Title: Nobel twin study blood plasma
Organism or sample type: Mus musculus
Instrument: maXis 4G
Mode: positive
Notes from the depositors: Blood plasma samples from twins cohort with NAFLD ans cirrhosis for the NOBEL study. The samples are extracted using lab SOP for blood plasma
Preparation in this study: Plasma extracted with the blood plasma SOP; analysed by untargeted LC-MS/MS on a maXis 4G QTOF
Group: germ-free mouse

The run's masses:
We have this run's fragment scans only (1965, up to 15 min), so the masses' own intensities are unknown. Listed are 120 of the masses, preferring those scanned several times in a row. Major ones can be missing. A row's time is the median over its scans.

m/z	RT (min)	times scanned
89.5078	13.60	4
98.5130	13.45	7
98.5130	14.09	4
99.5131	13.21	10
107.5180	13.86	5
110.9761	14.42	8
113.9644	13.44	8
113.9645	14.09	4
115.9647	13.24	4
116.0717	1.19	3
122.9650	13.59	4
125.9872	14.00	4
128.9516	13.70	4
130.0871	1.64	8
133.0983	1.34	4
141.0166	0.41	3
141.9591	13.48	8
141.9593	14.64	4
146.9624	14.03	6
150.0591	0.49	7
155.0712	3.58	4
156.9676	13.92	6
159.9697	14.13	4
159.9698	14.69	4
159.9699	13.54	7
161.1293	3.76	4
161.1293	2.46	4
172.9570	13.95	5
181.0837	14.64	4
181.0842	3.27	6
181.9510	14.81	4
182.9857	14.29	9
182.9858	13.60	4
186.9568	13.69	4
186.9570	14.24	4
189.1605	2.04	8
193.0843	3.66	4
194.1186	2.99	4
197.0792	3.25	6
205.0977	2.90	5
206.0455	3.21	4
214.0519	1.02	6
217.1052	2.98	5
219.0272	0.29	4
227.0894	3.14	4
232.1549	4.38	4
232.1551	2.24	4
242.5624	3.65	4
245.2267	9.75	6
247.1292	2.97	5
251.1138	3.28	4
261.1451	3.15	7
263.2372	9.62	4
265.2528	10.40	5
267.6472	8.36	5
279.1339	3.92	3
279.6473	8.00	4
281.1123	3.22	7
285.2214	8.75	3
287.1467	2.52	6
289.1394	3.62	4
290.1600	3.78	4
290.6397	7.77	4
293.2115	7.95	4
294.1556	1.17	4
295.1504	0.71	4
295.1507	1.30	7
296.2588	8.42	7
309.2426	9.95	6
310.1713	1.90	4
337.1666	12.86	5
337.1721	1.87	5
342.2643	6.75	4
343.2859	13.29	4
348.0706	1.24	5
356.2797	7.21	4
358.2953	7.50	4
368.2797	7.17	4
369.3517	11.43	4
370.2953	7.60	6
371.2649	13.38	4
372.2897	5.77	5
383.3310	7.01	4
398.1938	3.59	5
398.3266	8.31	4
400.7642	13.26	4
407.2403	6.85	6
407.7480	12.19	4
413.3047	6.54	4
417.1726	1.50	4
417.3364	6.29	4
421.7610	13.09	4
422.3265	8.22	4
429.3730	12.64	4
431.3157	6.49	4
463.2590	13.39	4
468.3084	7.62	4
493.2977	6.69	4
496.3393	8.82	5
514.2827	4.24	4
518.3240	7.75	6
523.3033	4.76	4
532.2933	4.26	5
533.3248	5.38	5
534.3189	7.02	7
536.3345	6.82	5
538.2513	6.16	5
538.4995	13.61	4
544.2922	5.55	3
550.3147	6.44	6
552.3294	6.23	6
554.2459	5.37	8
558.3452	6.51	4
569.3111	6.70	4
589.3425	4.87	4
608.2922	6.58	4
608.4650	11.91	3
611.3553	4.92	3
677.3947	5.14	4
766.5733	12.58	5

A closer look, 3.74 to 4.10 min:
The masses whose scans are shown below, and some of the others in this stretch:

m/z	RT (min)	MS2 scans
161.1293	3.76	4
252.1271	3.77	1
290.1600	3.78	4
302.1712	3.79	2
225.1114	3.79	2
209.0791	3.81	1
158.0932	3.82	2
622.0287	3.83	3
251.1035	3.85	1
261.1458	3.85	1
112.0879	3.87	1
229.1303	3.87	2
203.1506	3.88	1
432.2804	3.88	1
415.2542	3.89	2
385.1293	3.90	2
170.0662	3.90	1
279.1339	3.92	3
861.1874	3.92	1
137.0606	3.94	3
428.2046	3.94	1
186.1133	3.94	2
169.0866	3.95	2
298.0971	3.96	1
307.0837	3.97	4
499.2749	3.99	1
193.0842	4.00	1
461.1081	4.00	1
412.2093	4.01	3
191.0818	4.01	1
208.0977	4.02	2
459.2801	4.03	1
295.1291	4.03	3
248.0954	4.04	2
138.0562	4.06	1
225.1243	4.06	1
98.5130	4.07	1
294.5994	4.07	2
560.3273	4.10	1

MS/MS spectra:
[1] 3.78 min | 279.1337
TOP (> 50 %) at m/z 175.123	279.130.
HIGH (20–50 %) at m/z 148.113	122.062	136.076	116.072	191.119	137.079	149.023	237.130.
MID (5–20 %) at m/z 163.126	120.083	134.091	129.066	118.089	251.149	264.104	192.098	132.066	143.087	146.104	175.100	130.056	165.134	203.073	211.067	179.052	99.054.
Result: Fragments with one fitting formula: 148.113 C10H14N+, 132.066 C5H10NO3+, 129.066 C5H9N2O2+, 116.072 C5H10NO2+.

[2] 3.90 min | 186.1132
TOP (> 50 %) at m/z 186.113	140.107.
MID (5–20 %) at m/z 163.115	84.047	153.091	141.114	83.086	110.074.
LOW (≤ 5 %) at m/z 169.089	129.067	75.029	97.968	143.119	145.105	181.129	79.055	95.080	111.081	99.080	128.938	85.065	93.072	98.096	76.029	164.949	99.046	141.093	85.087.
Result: Ion C9H16NO3+, likely [M+H]+ of C9H15NO3; structure open. (p = 0.80) Class: Carboxylic acids and derivatives.

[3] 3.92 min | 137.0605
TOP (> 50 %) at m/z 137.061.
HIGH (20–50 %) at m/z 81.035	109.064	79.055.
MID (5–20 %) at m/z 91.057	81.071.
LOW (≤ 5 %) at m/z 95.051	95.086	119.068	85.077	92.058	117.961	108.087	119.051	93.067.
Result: The ion is C8H9O2+. May be an in-source fragment. (p = 0.97)

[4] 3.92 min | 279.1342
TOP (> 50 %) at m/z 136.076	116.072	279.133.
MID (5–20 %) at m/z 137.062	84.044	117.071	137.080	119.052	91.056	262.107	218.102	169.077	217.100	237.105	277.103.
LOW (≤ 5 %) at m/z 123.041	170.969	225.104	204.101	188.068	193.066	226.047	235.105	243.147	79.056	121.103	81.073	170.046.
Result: Fragments with one fitting formula: 117.071 C9H9+, 116.072 C5H10NO2+, 84.044 C4H6NO+. Formula candidates: C14H19N2O4+ 0.89. If right, neutral C14H18N2O4, [M+H]+. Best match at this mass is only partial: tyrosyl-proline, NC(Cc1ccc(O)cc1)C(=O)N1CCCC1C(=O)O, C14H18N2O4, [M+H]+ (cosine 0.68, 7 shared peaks).

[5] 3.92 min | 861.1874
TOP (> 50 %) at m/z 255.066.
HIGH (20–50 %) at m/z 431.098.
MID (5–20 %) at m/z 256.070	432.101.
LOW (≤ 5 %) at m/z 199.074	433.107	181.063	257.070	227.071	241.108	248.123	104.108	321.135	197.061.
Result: The ion is C42H37O20+. (p = 0.97).
Structure candidates for C21H18O10 [2M+H]+, most likely first: O=C(O)C1OC(Oc2cc(O)c3c(=O)cc(-c4ccccc4)oc3c2)C(O)C(O)C1O 0.13; daidzein-7-o-glucuronide, O=C(O)C1OC(Oc2ccc3c(=O)c(-c4ccc(O)cc4)coc3c2)C(O)C(O)C1O 0.11; Daidzein 4'-O-glucuronide, O=C(O)C1OC(Oc2ccc(-c3coc4cc(O)ccc4c3=O)cc2)C(O)C(O)C1O 0.04; other 0.72

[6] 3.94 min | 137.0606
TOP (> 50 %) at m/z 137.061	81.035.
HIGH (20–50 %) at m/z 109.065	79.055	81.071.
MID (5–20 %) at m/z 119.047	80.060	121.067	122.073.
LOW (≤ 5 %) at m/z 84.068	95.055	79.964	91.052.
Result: Mass differences fit CO to 109.065. Fragments with one fitting formula: 109.065 C7H9O+, 81.071 C6H9+, 79.055 C6H7+.

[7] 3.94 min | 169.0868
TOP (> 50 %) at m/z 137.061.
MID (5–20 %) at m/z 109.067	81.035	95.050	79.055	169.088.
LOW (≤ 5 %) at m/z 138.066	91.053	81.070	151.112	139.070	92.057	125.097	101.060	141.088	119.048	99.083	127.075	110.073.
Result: Comes out with scan 2, and the two masses fit one molecule, C9H15NO3, as [M+H]+ there and [M+H-NH3]+ here. So this ion is probably C9H13O3+.

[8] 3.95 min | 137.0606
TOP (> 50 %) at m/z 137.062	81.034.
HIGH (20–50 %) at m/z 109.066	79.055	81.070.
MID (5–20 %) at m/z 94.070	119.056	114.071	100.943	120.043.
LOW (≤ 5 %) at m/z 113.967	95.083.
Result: The ion is C8H9O2+. (p = 1.00).
Structure candidates, most likely first: alpha-Methyl-2-furanacrolein, CC(C=O)=Cc1ccco1 as [M+H]+ 0.12; Furfuryl propionate, CCC(=O)OCc1ccco1 as [M+H-H2O]+ 0.04; 3-(3-Furanyl)-2-methyl-2-propenal, CC(C=O)=Cc1ccoc1 as [M+H]+ 0.03; other 0.81

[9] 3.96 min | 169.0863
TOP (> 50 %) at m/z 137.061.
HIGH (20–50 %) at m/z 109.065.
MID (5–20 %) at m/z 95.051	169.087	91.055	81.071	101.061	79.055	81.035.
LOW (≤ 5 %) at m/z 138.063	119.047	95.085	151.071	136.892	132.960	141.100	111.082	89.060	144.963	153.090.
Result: Elutes with scan 2, and together they fit one molecule, C9H15NO3, as [M+H]+ there and [M+H-NH3]+ here. The ion is then C9H13O3+.

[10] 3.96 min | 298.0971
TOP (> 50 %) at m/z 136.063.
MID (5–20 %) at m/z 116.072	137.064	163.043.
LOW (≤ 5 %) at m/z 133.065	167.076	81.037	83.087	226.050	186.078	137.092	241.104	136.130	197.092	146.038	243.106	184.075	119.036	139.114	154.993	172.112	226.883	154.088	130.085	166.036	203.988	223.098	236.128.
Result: Ion C11H16N5O3S+, likely [M+H]+ of C11H15N5O3S; structure open. (p = 0.90). Class: 5'-deoxyribonucleosides.
Structure candidates for C11H15N5O3S [M+H]+, most likely first: 5'-methylthioadenosine, CSCC1OC(n2cnc3c(N)ncnc32)C(O)C1O 0.26; CSC1C(O)C(CO)OC1n1cnc2c(N)ncnc21 0.17; CC1(n2cnc3c(N)ncnc32)OC(CO)C(O)C1S 0.04; other 0.53

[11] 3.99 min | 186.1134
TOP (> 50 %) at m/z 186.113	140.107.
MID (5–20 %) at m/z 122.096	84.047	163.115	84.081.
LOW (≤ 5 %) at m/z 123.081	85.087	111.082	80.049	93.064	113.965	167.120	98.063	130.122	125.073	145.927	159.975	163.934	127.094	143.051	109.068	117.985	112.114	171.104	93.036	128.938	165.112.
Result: Ion C9H16NO3+, likely [M+H]+ of C9H15NO3; structure open. (p = 0.74) Class: Carboxylic acids and derivatives.

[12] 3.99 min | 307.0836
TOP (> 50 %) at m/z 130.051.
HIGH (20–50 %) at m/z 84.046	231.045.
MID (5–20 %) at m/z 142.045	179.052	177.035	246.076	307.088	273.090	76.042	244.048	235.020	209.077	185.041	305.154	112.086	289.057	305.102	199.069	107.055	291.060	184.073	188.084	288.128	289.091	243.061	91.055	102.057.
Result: Fragments with one fitting formula: 91.055 C7H7+.

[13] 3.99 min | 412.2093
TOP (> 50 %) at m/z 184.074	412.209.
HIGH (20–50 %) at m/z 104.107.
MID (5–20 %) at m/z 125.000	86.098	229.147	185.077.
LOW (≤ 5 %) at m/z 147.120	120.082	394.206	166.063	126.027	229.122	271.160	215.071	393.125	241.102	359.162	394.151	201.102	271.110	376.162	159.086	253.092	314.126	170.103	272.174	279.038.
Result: Fragments with one fitting formula: 104.107 C5H14NO+, 86.098 C5H12N+.

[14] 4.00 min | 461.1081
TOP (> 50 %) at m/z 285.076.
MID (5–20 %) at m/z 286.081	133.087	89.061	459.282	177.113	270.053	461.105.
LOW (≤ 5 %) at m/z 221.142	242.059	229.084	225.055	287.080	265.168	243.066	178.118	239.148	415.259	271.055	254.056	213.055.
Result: Ion C22H21O11+, likely [M+H]+ of C22H20O11; structure open. (p = 0.93)

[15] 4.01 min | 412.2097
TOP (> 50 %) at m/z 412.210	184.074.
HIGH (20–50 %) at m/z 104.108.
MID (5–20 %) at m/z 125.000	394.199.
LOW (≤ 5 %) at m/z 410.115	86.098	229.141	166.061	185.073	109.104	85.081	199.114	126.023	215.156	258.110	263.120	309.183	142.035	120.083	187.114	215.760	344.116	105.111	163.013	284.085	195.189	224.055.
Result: Ion C17H35NO8P+, likely [M+H]+ of C17H34NO8P; structure open. (p = 0.91) Class: Glycerophospholipids.

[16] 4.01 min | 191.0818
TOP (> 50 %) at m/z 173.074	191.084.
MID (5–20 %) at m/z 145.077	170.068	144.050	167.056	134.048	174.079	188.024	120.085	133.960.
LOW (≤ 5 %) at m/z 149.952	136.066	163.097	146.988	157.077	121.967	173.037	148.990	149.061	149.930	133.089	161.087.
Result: Mass differences fit CH2O2 to 145.077. Tentative composition C10H11N2O2+.

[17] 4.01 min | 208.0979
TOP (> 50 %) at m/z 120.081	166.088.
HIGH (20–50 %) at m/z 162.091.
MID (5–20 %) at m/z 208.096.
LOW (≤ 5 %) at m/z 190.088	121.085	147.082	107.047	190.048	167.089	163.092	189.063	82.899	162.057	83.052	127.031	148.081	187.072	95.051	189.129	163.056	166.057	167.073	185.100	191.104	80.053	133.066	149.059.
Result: Mass differences fit C2H2O to 166.088. Ion C11H14NO3+, likely [M+H]+ of C11H13NO3; structure open. A better scan would help confirm this. (p = 0.89).
Structure candidates for C11H13NO3 [M+H]+, most likely first: N-acetylphenylalanine, CC(=O)NC(Cc1ccccc1)C(=O)O 0.32; other 0.68

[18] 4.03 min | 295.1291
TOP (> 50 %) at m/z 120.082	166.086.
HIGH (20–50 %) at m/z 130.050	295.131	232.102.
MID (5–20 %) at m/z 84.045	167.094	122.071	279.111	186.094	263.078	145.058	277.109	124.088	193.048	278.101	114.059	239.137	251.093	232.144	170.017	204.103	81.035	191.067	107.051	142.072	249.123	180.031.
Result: Mass differences fit C5H7NO3 to 166.086. Tentatively Glutamylphenylalanine, NC(CCC(=O)NC(Cc1ccccc1)C(=O)O)C(=O)O (C14H18N2O5, [M+H]+). (p = 0.56). Class: Carboxylic acids and derivatives.
Structure candidates for C14H18N2O5 [M+H]+, most likely first: Glutamylphenylalanine, NC(CCC(=O)NC(Cc1ccccc1)C(=O)O)C(=O)O 0.56; other 0.44

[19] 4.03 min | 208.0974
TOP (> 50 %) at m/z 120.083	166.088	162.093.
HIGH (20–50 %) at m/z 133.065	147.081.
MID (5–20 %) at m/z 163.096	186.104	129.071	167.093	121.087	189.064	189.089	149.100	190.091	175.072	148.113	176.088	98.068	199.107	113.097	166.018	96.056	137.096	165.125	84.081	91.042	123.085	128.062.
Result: Mass differences fit C2H2O to 166.088, CH2O2 to 162.093, C2H5NO2 to 133.065. Ion C11H14NO3+, likely [M+H]+ of C11H13NO3; structure open.

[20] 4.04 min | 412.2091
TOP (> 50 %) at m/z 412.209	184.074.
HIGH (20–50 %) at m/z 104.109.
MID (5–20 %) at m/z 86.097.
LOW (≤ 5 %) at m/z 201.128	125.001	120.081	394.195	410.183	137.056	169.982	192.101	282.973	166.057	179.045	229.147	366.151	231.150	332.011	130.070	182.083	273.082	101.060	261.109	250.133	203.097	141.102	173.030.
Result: Tentative composition C17H35NO8P+. (p = 0.59)

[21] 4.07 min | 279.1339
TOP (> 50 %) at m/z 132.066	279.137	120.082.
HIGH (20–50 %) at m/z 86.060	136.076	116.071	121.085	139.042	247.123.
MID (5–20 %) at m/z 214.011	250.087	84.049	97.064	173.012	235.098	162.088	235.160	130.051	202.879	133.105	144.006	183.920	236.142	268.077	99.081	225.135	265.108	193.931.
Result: Tentative composition C14H19N2O4+.

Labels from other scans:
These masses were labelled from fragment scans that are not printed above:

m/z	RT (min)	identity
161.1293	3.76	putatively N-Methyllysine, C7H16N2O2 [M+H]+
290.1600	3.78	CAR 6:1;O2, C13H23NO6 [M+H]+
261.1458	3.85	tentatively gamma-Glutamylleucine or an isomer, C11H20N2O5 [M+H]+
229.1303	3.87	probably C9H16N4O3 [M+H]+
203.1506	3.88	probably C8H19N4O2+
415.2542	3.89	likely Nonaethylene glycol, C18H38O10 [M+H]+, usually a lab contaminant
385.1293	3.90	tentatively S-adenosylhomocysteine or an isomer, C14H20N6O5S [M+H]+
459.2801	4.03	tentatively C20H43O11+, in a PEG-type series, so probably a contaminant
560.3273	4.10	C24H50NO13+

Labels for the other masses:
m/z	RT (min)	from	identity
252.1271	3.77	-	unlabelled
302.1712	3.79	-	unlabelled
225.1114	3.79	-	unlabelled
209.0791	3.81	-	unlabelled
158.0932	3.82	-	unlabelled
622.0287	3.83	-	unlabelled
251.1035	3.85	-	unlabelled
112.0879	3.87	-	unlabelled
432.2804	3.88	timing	probably [M+NH4]+ of the molecule that gives 415.2542 (likely Nonaethylene glycol), usually a lab contaminant
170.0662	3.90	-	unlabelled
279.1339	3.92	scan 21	tentatively C14H19N2O4+
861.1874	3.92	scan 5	C42H37O20+
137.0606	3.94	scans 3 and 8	probably C8H9O2+
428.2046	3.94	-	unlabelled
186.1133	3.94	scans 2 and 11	probably C9H15NO3 [M+H]+
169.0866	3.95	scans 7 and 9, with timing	probably [M+H-NH3]+ of the molecule that gives 186.1133 (C9H15NO3)
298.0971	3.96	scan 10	probably C11H15N5O3S [M+H]+
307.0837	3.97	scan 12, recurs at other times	unlabelled (perhaps background, or a peak's tail)
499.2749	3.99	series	probably an ethoxylated polymer, in a series with steps of C2H4O
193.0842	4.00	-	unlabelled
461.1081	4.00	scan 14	probably C22H20O11 [M+H]+
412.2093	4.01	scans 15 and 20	probably C17H34NO8P [M+H]+
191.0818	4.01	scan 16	tentatively C10H11N2O2+
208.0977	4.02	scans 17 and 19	probably C11H13NO3 [M+H]+
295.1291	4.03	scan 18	tentatively Glutamylphenylalanine, C14H18N2O5 [M+H]+
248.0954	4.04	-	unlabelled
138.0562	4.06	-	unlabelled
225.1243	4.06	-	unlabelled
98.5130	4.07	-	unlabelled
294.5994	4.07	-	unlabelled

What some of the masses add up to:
- At 3.89 min, 2 masses probably come from one molecule, likely Nonaethylene glycol (C18H38O10), usually a lab contaminant: 415.2542 [M+H]+ and 432.2804 [M+NH4]+.
- At 3.94 min, 2 masses probably come from one molecule, C9H15NO3: 186.1133 [M+H]+ and 169.0866 [M+H-NH3]+.